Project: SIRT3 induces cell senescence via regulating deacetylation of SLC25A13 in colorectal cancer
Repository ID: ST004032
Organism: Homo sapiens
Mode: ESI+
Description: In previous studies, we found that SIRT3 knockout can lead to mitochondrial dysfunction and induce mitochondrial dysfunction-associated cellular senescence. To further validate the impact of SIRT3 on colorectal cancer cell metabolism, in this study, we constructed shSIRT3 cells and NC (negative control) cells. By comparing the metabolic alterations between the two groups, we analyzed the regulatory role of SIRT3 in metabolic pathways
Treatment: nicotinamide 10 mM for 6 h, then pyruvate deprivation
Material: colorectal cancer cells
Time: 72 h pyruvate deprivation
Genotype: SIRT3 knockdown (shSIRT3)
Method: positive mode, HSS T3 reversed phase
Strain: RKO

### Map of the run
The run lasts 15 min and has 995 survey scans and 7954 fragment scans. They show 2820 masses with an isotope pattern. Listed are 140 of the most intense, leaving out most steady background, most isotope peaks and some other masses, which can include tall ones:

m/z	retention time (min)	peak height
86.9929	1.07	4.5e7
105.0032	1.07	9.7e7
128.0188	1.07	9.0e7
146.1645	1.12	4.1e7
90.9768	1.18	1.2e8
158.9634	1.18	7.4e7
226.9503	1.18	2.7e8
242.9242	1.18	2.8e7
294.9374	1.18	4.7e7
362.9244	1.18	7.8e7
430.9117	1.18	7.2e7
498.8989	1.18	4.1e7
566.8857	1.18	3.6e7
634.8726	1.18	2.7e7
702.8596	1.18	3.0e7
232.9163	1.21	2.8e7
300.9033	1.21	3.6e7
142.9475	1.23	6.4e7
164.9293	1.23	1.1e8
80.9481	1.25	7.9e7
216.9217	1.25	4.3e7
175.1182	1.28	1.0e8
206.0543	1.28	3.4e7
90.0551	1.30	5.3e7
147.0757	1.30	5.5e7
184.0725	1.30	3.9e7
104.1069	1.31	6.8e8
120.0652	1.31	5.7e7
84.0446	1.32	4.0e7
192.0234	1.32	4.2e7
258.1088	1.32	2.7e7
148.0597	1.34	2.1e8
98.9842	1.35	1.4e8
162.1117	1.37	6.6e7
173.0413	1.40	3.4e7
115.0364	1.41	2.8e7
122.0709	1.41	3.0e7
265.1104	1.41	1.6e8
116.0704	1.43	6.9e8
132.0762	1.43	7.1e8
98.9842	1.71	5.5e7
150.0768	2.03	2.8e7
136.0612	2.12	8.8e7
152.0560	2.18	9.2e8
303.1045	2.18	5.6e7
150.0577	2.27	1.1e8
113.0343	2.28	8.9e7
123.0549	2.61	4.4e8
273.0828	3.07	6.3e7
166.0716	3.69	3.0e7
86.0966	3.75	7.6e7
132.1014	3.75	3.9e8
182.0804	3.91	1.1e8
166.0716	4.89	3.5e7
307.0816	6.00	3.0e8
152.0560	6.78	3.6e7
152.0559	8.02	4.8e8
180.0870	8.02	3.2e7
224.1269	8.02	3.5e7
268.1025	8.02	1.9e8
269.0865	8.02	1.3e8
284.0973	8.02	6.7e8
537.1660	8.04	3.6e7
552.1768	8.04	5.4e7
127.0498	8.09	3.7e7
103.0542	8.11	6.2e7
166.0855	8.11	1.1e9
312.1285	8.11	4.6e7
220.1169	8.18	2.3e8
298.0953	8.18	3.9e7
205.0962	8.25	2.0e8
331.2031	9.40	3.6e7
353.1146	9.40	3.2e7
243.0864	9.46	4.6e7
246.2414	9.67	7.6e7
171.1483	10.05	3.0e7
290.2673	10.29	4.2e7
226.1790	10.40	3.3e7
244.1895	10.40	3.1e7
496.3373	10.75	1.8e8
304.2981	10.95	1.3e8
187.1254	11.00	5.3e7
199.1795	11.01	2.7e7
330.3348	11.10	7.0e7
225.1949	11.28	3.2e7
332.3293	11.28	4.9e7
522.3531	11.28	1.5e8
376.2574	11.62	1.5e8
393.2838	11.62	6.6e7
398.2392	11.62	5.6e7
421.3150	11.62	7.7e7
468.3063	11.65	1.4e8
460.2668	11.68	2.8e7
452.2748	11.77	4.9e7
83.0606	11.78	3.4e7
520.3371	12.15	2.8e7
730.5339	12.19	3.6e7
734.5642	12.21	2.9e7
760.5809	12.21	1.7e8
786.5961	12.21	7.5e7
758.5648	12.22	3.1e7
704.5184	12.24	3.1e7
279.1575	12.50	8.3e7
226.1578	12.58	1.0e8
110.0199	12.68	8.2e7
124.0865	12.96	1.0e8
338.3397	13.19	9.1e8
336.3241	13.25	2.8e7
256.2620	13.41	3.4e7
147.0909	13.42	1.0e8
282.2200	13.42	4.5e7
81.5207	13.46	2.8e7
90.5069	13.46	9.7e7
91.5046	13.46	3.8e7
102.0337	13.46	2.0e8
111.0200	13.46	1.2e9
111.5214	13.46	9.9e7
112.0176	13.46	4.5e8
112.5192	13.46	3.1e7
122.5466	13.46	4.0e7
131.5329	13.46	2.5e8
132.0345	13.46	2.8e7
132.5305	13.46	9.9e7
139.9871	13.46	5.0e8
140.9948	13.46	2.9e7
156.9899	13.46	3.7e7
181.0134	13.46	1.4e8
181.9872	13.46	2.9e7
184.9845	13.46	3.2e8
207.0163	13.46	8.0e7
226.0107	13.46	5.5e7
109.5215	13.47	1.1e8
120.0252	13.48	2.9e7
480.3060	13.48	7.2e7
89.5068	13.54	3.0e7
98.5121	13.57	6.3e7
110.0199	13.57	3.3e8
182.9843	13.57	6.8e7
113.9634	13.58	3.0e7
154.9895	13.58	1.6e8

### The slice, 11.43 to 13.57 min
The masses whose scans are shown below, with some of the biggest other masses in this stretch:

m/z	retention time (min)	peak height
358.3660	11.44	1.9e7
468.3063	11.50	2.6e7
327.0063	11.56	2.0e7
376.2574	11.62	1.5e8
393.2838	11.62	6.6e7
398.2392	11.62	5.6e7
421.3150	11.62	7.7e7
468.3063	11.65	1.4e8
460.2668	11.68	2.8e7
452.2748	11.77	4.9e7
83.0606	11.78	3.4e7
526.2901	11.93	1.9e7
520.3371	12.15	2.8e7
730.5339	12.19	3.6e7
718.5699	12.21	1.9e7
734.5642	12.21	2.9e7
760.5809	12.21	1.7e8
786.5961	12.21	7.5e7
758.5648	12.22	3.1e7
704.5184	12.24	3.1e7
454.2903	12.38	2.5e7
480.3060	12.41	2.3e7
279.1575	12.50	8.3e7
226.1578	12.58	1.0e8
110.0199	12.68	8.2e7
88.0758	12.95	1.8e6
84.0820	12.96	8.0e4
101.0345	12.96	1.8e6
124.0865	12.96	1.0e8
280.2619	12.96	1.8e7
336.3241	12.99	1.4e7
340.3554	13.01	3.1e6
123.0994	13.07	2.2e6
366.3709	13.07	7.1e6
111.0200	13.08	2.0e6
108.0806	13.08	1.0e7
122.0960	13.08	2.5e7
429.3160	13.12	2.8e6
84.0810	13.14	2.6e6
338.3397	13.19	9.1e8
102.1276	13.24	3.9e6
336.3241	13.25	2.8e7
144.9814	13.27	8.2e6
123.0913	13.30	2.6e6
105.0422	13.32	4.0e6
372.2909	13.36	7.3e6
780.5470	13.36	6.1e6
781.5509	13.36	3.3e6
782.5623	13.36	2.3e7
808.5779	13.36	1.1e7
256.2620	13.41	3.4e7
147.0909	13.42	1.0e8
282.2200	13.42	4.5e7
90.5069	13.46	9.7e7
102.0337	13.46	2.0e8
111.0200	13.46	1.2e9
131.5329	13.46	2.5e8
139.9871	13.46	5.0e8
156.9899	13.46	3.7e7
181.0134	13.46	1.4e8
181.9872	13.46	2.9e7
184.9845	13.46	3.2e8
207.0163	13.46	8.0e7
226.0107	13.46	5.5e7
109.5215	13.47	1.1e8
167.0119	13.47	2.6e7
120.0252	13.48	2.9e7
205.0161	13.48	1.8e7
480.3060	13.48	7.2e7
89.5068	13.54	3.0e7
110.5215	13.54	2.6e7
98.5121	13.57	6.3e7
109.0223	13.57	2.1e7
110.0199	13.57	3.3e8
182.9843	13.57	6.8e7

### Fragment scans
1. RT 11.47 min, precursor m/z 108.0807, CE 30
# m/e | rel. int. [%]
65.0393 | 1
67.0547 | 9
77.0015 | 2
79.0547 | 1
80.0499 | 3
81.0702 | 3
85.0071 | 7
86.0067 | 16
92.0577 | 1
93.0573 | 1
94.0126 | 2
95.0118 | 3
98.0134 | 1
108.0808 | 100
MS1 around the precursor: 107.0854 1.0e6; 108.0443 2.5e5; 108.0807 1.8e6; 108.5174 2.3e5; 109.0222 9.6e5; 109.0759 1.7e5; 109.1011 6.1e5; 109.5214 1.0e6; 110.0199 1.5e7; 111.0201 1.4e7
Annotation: Mass differences fit HCN to 81.0702, C2H4 to 80.0499. Fragments with one fitting formula: 81.0702 C6H9+, 80.0499 C5H6N+, 79.0547 C6H7+. Formula: undetermined. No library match.

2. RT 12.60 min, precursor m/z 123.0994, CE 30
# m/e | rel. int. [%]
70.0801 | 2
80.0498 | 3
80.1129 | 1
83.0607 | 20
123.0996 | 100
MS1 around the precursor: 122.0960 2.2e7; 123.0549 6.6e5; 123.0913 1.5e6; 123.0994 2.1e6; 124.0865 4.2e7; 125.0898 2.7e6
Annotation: Tentative composition C8H12N+. What was isolated is the M+1 isotope of that ion. The spectrum may be mixed.

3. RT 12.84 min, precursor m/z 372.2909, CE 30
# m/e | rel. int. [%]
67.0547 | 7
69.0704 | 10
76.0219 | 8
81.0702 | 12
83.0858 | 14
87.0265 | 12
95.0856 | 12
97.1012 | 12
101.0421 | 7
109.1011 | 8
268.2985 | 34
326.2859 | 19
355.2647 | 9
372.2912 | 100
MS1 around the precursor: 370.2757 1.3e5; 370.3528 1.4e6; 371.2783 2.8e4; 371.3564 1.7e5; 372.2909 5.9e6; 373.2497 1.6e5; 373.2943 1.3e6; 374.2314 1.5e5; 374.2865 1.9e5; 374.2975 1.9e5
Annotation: Ion C21H42NO2S+, likely [M+H]+ of C21H41NO2S; structure open. Estimated probability 0.92.
Structure candidates for C21H41NO2S [M+H]+, most likely first:
  CCCCCCCCCCCCCCCCCC1NC(C(=O)O)CS1 (in silico): 20%
  not listed: 80%
Peak formulas, by exact mass:
  67.0547 = C5H7+
  69.0704 = C5H9+
  76.0219 = C2H6NS+
  81.0702 = C6H9+
  83.0858 = C6H11+
  87.0265 = C4H7S+
  95.0856 = C7H11+
  97.1012 = C7H13+
  101.0421 = C5H9S+
  109.1011 = C8H13+
  372.2912 = precursor

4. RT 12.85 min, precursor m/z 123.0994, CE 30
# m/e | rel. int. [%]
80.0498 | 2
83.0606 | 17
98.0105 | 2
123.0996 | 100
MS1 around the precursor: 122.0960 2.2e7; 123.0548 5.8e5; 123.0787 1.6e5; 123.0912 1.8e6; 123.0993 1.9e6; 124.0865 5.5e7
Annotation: Tentative composition C8H12N+. What was isolated is the M+1 isotope of that ion. The spectrum may be mixed.

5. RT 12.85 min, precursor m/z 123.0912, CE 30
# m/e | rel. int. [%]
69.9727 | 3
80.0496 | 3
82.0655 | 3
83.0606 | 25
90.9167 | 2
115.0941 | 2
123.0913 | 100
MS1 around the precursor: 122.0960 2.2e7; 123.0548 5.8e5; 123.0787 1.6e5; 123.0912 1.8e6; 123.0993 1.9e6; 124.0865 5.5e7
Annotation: Tentative formulas, best first: C7H11N2+, score 0.54. The first would be C7H10N2 as [M+H]+. If C7H11N2+: fragments: 83.0606 C4H7N2+, 82.0655 C5H8N+, 80.0496 C5H6N+. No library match. The spectrum may be mixed.

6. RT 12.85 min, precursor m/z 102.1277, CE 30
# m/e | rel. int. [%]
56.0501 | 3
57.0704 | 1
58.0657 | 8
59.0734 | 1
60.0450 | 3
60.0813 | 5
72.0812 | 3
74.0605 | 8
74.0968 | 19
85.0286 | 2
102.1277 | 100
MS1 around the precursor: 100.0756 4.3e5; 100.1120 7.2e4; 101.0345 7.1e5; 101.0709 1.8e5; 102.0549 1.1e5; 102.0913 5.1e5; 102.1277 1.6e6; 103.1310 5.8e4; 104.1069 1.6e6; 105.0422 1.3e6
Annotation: [M+H]+ of C6H15N, probably Triethylamine, CCN(CC)CC. Estimated probability 0.73.
Structure candidates for C6H15N [M+H]+, most likely first:
  Triethylamine, CCN(CC)CC: 73%
  not listed: 27%
Peak formulas, by exact mass:
  57.0704 = C4H9+
  58.0657 = C3H8N+
  60.0813 = C3H10N+
  72.0812 = C4H10N+
  74.0968 = C4H12N+
  102.1277 = precursor

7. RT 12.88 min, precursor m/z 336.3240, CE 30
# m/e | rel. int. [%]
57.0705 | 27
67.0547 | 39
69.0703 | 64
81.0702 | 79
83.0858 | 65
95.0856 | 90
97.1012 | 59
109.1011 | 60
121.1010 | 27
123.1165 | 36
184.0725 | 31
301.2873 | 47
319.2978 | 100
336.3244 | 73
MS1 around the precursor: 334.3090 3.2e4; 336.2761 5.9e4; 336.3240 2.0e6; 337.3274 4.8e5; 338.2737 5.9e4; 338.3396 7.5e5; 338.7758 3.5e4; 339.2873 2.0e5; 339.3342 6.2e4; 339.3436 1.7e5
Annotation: Mass differences fit NH3 to 319.2978, H2O + NH3 to 301.2873. Fragments with one fitting formula: 123.1165 C9H15+, 121.1010 C9H13+, 109.1011 C8H13+, 97.1012 C7H13+, 95.0856 C7H11+, 83.0858 C6H11+, 81.0702 C6H9+, 69.0703 C5H9+, 67.0547 C5H7+. Formula: undetermined. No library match.

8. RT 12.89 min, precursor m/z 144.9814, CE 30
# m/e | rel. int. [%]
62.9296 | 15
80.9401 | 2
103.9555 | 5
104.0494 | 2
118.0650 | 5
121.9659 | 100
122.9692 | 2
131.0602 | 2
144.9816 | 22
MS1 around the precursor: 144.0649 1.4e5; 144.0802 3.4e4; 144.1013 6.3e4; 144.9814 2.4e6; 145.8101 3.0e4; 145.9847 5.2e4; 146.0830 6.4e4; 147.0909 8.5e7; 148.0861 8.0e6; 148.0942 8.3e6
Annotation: Reads as inorganic or metal-containing ion. Estimated probability 0.80.

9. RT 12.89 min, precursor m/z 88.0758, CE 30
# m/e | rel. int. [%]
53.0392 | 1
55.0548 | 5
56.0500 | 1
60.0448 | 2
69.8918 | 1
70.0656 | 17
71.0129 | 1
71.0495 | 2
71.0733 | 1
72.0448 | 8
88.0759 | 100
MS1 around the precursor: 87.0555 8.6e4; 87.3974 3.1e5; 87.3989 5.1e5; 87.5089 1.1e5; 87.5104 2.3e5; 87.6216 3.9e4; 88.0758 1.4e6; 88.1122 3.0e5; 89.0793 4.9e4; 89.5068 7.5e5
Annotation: Ion C4H10NO+, likely [M+H]+ of C4H9NO; structure open. Estimated probability 0.80. The spectrum may be mixed.
Peak formulas, by exact mass:
  53.0392 = C4H5+
  56.0500 = C3H6N+
  60.0448 = C2H6NO+
  70.0656 = C4H8N+
  71.0495 = C4H7O+
  72.0448 = C3H6NO+
  88.0759 = precursor

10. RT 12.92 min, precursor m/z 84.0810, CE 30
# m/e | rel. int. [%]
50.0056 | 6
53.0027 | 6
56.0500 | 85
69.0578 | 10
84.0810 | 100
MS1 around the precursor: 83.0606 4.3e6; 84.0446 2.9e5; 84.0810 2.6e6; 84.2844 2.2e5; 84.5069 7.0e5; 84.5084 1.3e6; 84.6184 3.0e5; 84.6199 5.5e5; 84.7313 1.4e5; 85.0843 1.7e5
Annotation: Tentative composition C5H10N+. Estimated probability 0.86. The spectrum may be mixed.
Peak formulas, by exact mass:
  56.0500 = C3H6N+
  84.0810 = precursor

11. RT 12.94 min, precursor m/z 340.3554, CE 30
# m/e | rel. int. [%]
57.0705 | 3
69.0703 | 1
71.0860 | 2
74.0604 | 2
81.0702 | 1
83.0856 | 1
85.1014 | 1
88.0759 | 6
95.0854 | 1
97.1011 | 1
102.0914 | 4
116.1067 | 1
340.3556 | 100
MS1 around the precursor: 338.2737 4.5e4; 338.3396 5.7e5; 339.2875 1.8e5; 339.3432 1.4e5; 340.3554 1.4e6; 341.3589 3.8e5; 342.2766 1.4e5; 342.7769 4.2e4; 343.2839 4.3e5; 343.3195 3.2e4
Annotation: Tentatively Docosanamide, CCCCCCCCCCCCCCCCCCCCCC(N)=O or a related isomer (C22H45NO, [M+H]+). Estimated probability 0.65.
Peak formulas, by exact mass:
  57.0705 = C4H9+
  69.0703 = C5H9+
  71.0860 = C5H11+
  74.0604 = C3H8NO+
  81.0702 = C6H9+
  83.0856 = C6H11+
  85.1014 = C6H13+
  88.0759 = C4H10NO+
  95.0854 = C7H11+
  97.1011 = C7H13+
  102.0914 = C5H12NO+
  116.1067 = C6H14NO+
  340.3556 = precursor

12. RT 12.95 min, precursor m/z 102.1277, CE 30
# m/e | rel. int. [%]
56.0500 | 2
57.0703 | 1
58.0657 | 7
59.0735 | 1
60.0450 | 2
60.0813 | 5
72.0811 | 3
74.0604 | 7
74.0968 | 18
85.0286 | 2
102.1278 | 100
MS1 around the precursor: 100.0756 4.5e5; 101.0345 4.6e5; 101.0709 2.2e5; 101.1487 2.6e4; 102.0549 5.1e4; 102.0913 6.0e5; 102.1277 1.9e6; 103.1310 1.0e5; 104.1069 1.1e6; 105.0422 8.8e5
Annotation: [M+H]+ of C6H15N, probably Triethylamine, CCN(CC)CC. Estimated probability 0.73.
Structure candidates for C6H15N [M+H]+, most likely first:
  Triethylamine, CCN(CC)CC: 73%
  not listed: 27%
Peak formulas, by exact mass:
  57.0703 = C4H9+
  58.0657 = C3H8N+
  60.0813 = C3H10N+
  72.0811 = C4H10N+
  74.0968 = C4H12N+
  102.1278 = precursor

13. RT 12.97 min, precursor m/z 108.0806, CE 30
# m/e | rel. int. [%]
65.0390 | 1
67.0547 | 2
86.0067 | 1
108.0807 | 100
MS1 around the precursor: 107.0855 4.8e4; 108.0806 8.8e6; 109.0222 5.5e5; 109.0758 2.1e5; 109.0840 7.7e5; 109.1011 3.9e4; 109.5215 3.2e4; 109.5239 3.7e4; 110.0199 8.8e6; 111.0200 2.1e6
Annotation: Tentative composition C7H10N+. Estimated probability 0.55.
Peak formulas, by exact mass:
  65.0390 = C5H5+
  67.0547 = C5H7+
  108.0807 = precursor

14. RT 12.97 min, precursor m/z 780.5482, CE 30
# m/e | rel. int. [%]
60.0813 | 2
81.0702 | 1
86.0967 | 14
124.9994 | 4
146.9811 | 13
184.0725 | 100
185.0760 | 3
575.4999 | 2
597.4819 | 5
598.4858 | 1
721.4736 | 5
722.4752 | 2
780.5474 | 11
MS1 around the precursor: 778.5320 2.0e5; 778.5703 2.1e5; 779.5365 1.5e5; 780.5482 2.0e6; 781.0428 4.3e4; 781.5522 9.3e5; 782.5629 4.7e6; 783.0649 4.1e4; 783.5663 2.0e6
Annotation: Tentative composition C42H80NNaO8P+. Estimated probability 0.62. Class: Glycerophospholipids.
Peak formulas, by exact mass:
  86.0967 = C5H12N+
  146.9811 = C2H5NaO4P+
  780.5474 = precursor

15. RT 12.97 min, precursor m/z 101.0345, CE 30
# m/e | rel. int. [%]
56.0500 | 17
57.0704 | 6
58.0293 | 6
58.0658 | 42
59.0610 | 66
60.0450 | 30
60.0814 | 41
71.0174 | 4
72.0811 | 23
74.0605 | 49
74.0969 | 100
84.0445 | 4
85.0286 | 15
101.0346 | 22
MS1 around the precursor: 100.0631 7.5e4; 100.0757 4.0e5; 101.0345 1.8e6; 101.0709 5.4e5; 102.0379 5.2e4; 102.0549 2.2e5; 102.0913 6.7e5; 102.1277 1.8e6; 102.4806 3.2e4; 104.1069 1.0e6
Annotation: Formula: undetermined. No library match.

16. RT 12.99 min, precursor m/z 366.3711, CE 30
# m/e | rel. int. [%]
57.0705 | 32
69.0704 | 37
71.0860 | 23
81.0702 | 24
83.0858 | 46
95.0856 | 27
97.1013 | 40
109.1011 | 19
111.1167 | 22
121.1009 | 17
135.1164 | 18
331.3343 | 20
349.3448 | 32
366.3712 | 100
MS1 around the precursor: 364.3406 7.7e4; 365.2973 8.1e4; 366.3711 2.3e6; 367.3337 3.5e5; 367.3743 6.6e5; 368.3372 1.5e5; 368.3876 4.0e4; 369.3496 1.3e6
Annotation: Ion C24H48NO+, likely [M+H]+ of C24H47NO; structure open. Estimated probability 0.95.
Peak formulas, by exact mass:
  57.0705 = C4H9+
  69.0704 = C5H9+
  71.0860 = C5H11+
  81.0702 = C6H9+
  83.0858 = C6H11+
  95.0856 = C7H11+
  97.1013 = C7H13+
  109.1011 = C8H13+
  111.1167 = C8H15+
  121.1009 = C9H13+
  135.1164 = C10H15+
  331.3343 = C24H43+
  349.3448 = C24H45O+
  366.3712 = precursor

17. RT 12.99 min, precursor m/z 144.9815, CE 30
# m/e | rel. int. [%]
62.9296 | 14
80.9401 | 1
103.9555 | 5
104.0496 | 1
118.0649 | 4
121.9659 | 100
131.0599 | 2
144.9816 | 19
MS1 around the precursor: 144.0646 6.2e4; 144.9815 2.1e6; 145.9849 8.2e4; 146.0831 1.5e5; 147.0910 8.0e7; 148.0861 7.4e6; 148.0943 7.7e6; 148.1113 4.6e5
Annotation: Reads as inorganic or metal-containing ion. Estimated probability 0.80.

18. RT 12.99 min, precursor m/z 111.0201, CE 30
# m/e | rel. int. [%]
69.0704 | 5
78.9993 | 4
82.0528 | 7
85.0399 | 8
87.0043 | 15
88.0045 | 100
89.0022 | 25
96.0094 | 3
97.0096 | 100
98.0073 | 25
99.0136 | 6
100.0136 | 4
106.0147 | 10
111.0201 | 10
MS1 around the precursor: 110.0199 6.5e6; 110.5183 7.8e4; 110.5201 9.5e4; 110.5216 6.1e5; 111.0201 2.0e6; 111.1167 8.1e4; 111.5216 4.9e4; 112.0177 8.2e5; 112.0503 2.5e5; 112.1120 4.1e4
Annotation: Formula: undetermined. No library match.

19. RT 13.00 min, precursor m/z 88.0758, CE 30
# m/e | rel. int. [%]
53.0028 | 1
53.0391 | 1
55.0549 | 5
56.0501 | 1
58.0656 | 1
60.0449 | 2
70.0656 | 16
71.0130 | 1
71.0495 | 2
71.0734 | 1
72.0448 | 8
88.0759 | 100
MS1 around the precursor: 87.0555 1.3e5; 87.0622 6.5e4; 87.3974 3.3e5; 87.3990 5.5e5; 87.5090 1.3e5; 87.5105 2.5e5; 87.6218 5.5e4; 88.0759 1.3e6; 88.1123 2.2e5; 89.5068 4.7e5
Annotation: Ion C4H10NO+, likely [M+H]+ of C4H9NO; structure open. Estimated probability 0.86. The spectrum may be mixed.
Structure candidates for C4H9NO [M+H]+, most likely first:
  Dimethylacetamide, CC(=O)N(C)C: 32%
  Isobutyramide, CC(C)C(N)=O: 13%
  Butyramide, CCCC(N)=O: 7%
  2-methylazetidin-2-ol, CC1(O)CCN1: 6%
  2-amino-2-methylcyclopropan-1-ol, CC1(N)CC1O: 4%
  not listed: 38%
Peak formulas, by exact mass:
  60.0449 = C2H6NO+
  70.0656 = C4H8N+
  71.0495 = C4H7O+
  72.0448 = C3H6NO+
  88.0759 = precursor

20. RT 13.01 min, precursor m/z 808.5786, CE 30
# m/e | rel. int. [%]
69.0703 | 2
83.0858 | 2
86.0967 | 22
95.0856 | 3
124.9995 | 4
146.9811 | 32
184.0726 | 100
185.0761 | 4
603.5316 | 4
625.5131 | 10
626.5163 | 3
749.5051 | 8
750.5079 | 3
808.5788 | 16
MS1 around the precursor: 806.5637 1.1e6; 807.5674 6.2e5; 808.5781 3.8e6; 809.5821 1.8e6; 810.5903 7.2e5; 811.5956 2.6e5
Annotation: Tentative composition C44H84NNaO8P+. Estimated probability 0.52.
Peak formulas, by exact mass:
  86.0967 = C5H12N+
  146.9811 = C2H5NaO4P+
  603.5316 = C37H72NaO4+
  808.5788 = precursor

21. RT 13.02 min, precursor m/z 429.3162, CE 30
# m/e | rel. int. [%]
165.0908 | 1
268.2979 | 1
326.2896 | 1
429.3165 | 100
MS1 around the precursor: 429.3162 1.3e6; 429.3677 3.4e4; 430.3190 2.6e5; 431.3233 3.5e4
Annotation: Composition C22H46NaO6+; not identified further. Another ion of the same compound would help confirm this.

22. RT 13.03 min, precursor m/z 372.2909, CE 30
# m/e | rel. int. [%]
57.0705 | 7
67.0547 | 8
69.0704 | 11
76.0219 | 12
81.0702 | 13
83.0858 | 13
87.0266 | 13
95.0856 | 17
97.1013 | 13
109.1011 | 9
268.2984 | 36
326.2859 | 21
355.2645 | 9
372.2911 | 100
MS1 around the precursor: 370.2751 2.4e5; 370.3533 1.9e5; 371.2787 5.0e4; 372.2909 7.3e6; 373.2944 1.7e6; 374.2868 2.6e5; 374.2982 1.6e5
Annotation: Ion C21H42NO2S+, likely [M+H]+ of C21H41NO2S; structure open. Estimated probability 0.92.
Structure candidates for C21H41NO2S [M+H]+, most likely first:
  CCCCCCCCCCCCCCCCCC1NC(C(=O)O)CS1 (in silico): 20%
  not listed: 80%
Peak formulas, by exact mass:
  57.0705 = C4H9+
  67.0547 = C5H7+
  69.0704 = C5H9+
  76.0219 = C2H6NS+
  81.0702 = C6H9+
  83.0858 = C6H11+
  87.0266 = C4H7S+
  95.0856 = C7H11+
  97.1013 = C7H13+
  109.1011 = C8H13+
  372.2911 = precursor

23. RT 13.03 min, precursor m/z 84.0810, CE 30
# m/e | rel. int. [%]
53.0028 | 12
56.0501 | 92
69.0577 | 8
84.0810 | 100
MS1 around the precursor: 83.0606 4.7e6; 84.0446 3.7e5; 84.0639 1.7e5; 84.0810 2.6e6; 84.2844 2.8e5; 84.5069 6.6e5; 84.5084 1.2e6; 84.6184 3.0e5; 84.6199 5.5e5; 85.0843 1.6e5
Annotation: Tentative composition C5H10N+. Estimated probability 0.86. The spectrum may be mixed.
Peak formulas, by exact mass:
  56.0501 = C3H6N+
  84.0810 = precursor

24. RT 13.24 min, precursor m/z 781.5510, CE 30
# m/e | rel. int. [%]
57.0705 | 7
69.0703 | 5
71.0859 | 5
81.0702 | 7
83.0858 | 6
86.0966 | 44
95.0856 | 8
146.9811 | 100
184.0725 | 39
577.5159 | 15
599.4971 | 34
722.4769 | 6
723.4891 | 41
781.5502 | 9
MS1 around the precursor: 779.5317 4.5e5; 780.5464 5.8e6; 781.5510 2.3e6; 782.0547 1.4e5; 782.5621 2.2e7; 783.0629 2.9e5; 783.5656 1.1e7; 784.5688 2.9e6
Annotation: Tentative composition C44H79NO8P+. What was isolated is the M+1 isotope of that ion.

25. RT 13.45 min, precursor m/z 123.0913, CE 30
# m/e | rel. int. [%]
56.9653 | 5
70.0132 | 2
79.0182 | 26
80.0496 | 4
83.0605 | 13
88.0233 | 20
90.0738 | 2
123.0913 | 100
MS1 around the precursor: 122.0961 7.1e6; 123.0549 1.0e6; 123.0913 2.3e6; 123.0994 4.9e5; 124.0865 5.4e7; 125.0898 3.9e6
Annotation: Fragments with one fitting formula: 83.0605 C4H7N2+, 80.0496 C5H6N+. Formula: undetermined. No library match.

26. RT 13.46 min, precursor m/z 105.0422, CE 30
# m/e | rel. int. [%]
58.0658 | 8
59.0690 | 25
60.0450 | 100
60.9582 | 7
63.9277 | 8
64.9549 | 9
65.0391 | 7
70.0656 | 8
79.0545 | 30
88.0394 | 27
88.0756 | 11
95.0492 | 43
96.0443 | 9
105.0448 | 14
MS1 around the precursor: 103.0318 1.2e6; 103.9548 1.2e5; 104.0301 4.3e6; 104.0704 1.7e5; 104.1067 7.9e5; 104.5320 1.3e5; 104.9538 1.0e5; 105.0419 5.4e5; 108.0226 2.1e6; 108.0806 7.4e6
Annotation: Tentative composition C4H6N2Na+. Another ion of the same compound would help confirm this. Much of the strong signal is not assigned to this ion.

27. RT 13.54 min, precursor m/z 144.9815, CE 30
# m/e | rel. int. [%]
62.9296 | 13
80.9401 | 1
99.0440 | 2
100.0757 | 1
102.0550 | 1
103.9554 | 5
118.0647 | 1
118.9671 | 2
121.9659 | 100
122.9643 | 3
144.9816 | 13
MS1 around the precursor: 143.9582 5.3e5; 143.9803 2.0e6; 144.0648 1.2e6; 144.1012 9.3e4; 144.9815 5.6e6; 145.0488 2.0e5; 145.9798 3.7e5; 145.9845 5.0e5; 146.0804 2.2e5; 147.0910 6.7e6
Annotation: Reads as inorganic or metal-containing ion. Estimated probability 0.80.

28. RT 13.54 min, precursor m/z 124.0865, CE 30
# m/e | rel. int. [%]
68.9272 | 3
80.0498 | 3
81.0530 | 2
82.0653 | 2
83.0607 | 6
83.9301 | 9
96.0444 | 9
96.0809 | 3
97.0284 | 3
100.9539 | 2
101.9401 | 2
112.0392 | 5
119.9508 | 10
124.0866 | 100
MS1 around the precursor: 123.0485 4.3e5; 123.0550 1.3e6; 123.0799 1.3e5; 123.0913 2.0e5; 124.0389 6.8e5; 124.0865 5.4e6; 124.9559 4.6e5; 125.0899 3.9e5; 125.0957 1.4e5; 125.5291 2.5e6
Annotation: Composition C6H10N3+; not identified further. A better scan would help confirm this.

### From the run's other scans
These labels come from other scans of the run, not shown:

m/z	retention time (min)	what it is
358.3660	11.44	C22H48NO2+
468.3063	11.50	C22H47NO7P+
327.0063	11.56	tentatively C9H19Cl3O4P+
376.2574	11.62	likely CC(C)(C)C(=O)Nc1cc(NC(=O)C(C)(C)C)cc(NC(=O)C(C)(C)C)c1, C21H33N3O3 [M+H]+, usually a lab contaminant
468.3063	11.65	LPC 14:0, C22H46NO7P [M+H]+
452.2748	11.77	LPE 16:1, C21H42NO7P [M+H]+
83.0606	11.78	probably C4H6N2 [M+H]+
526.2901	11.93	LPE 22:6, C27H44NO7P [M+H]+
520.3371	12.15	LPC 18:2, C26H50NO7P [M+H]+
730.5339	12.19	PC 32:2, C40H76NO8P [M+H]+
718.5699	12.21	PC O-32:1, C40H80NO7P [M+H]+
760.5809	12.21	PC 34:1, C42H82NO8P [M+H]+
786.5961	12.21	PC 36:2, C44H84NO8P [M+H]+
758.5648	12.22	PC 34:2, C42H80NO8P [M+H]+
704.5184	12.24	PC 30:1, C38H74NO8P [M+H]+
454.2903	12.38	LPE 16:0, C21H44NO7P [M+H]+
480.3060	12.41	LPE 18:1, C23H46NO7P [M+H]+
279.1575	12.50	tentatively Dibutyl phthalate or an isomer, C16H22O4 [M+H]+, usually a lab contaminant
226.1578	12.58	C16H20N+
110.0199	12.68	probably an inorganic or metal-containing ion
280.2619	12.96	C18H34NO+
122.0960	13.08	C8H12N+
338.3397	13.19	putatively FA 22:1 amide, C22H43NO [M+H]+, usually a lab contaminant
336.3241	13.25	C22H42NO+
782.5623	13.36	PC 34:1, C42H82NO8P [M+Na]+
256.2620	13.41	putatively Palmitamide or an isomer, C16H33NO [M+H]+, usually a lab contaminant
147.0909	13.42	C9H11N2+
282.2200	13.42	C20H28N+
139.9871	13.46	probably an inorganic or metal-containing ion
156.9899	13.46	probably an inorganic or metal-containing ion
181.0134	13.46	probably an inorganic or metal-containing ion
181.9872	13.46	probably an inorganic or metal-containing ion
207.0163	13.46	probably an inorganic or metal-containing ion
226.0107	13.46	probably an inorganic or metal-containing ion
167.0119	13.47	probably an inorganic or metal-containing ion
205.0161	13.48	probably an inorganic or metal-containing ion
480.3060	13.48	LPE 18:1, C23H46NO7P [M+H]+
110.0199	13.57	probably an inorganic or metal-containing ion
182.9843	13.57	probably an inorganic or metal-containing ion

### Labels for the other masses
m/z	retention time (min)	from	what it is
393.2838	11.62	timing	probably [M+NH4]+ of the molecule that gives 376.2574 (C21H33N3O3), usually a lab contaminant
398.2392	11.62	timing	probably [M+Na]+ of the molecule that gives 376.2574 (C21H33N3O3), usually a lab contaminant
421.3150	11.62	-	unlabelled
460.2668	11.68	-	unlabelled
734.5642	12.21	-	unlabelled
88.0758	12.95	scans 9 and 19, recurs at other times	probably C4H9NO [M+H]+ (the spectrum may be mixed) (perhaps background, or a peak's tail)
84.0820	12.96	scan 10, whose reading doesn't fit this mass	unlabelled
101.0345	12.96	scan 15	unlabelled
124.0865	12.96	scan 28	probably C6H10N3+
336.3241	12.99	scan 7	unlabelled
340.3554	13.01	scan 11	tentatively Docosanamide or an isomer, C22H45NO [M+H]+, usually a lab contaminant
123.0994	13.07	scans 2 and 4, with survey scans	probably an isotope peak of 122.0960
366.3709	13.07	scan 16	probably C24H47NO [M+H]+
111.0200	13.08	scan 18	unlabelled
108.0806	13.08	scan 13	tentatively C7H10N+
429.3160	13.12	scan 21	probably C22H46NaO6+
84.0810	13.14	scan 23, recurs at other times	tentatively C5H10N+ (the spectrum may be mixed) (perhaps background, or a peak's tail)
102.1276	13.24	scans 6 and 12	likely Triethylamine, C6H15N [M+H]+, usually a lab contaminant
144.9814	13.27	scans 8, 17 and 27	probably an inorganic or metal-containing ion
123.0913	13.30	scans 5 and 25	unlabelled
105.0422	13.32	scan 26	tentatively C4H6N2Na+ (the spectrum may be mixed)
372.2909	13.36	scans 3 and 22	probably C21H41NO2S [M+H]+
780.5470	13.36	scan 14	tentatively C42H80NNaO8P+
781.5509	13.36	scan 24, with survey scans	probably an isotope peak of 780.5470
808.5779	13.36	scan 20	tentatively C44H84NNaO8P+
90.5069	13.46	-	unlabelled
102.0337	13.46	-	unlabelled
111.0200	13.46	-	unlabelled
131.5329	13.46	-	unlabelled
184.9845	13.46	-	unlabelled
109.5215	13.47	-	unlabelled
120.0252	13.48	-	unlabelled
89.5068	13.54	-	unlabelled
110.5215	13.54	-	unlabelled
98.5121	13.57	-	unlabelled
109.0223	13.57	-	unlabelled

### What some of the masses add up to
- At 11.62 min, 3 masses probably come from one molecule, likely CC(C)(C)C(=O)Nc1cc(NC(=O)C(C)(C)C)cc(NC(=O)C(C)(C)C)c1 (C21H33N3O3), usually a lab contaminant: 376.2574 [M+H]+, 398.2392 [M+Na]+ and 393.2838 [M+NH4]+.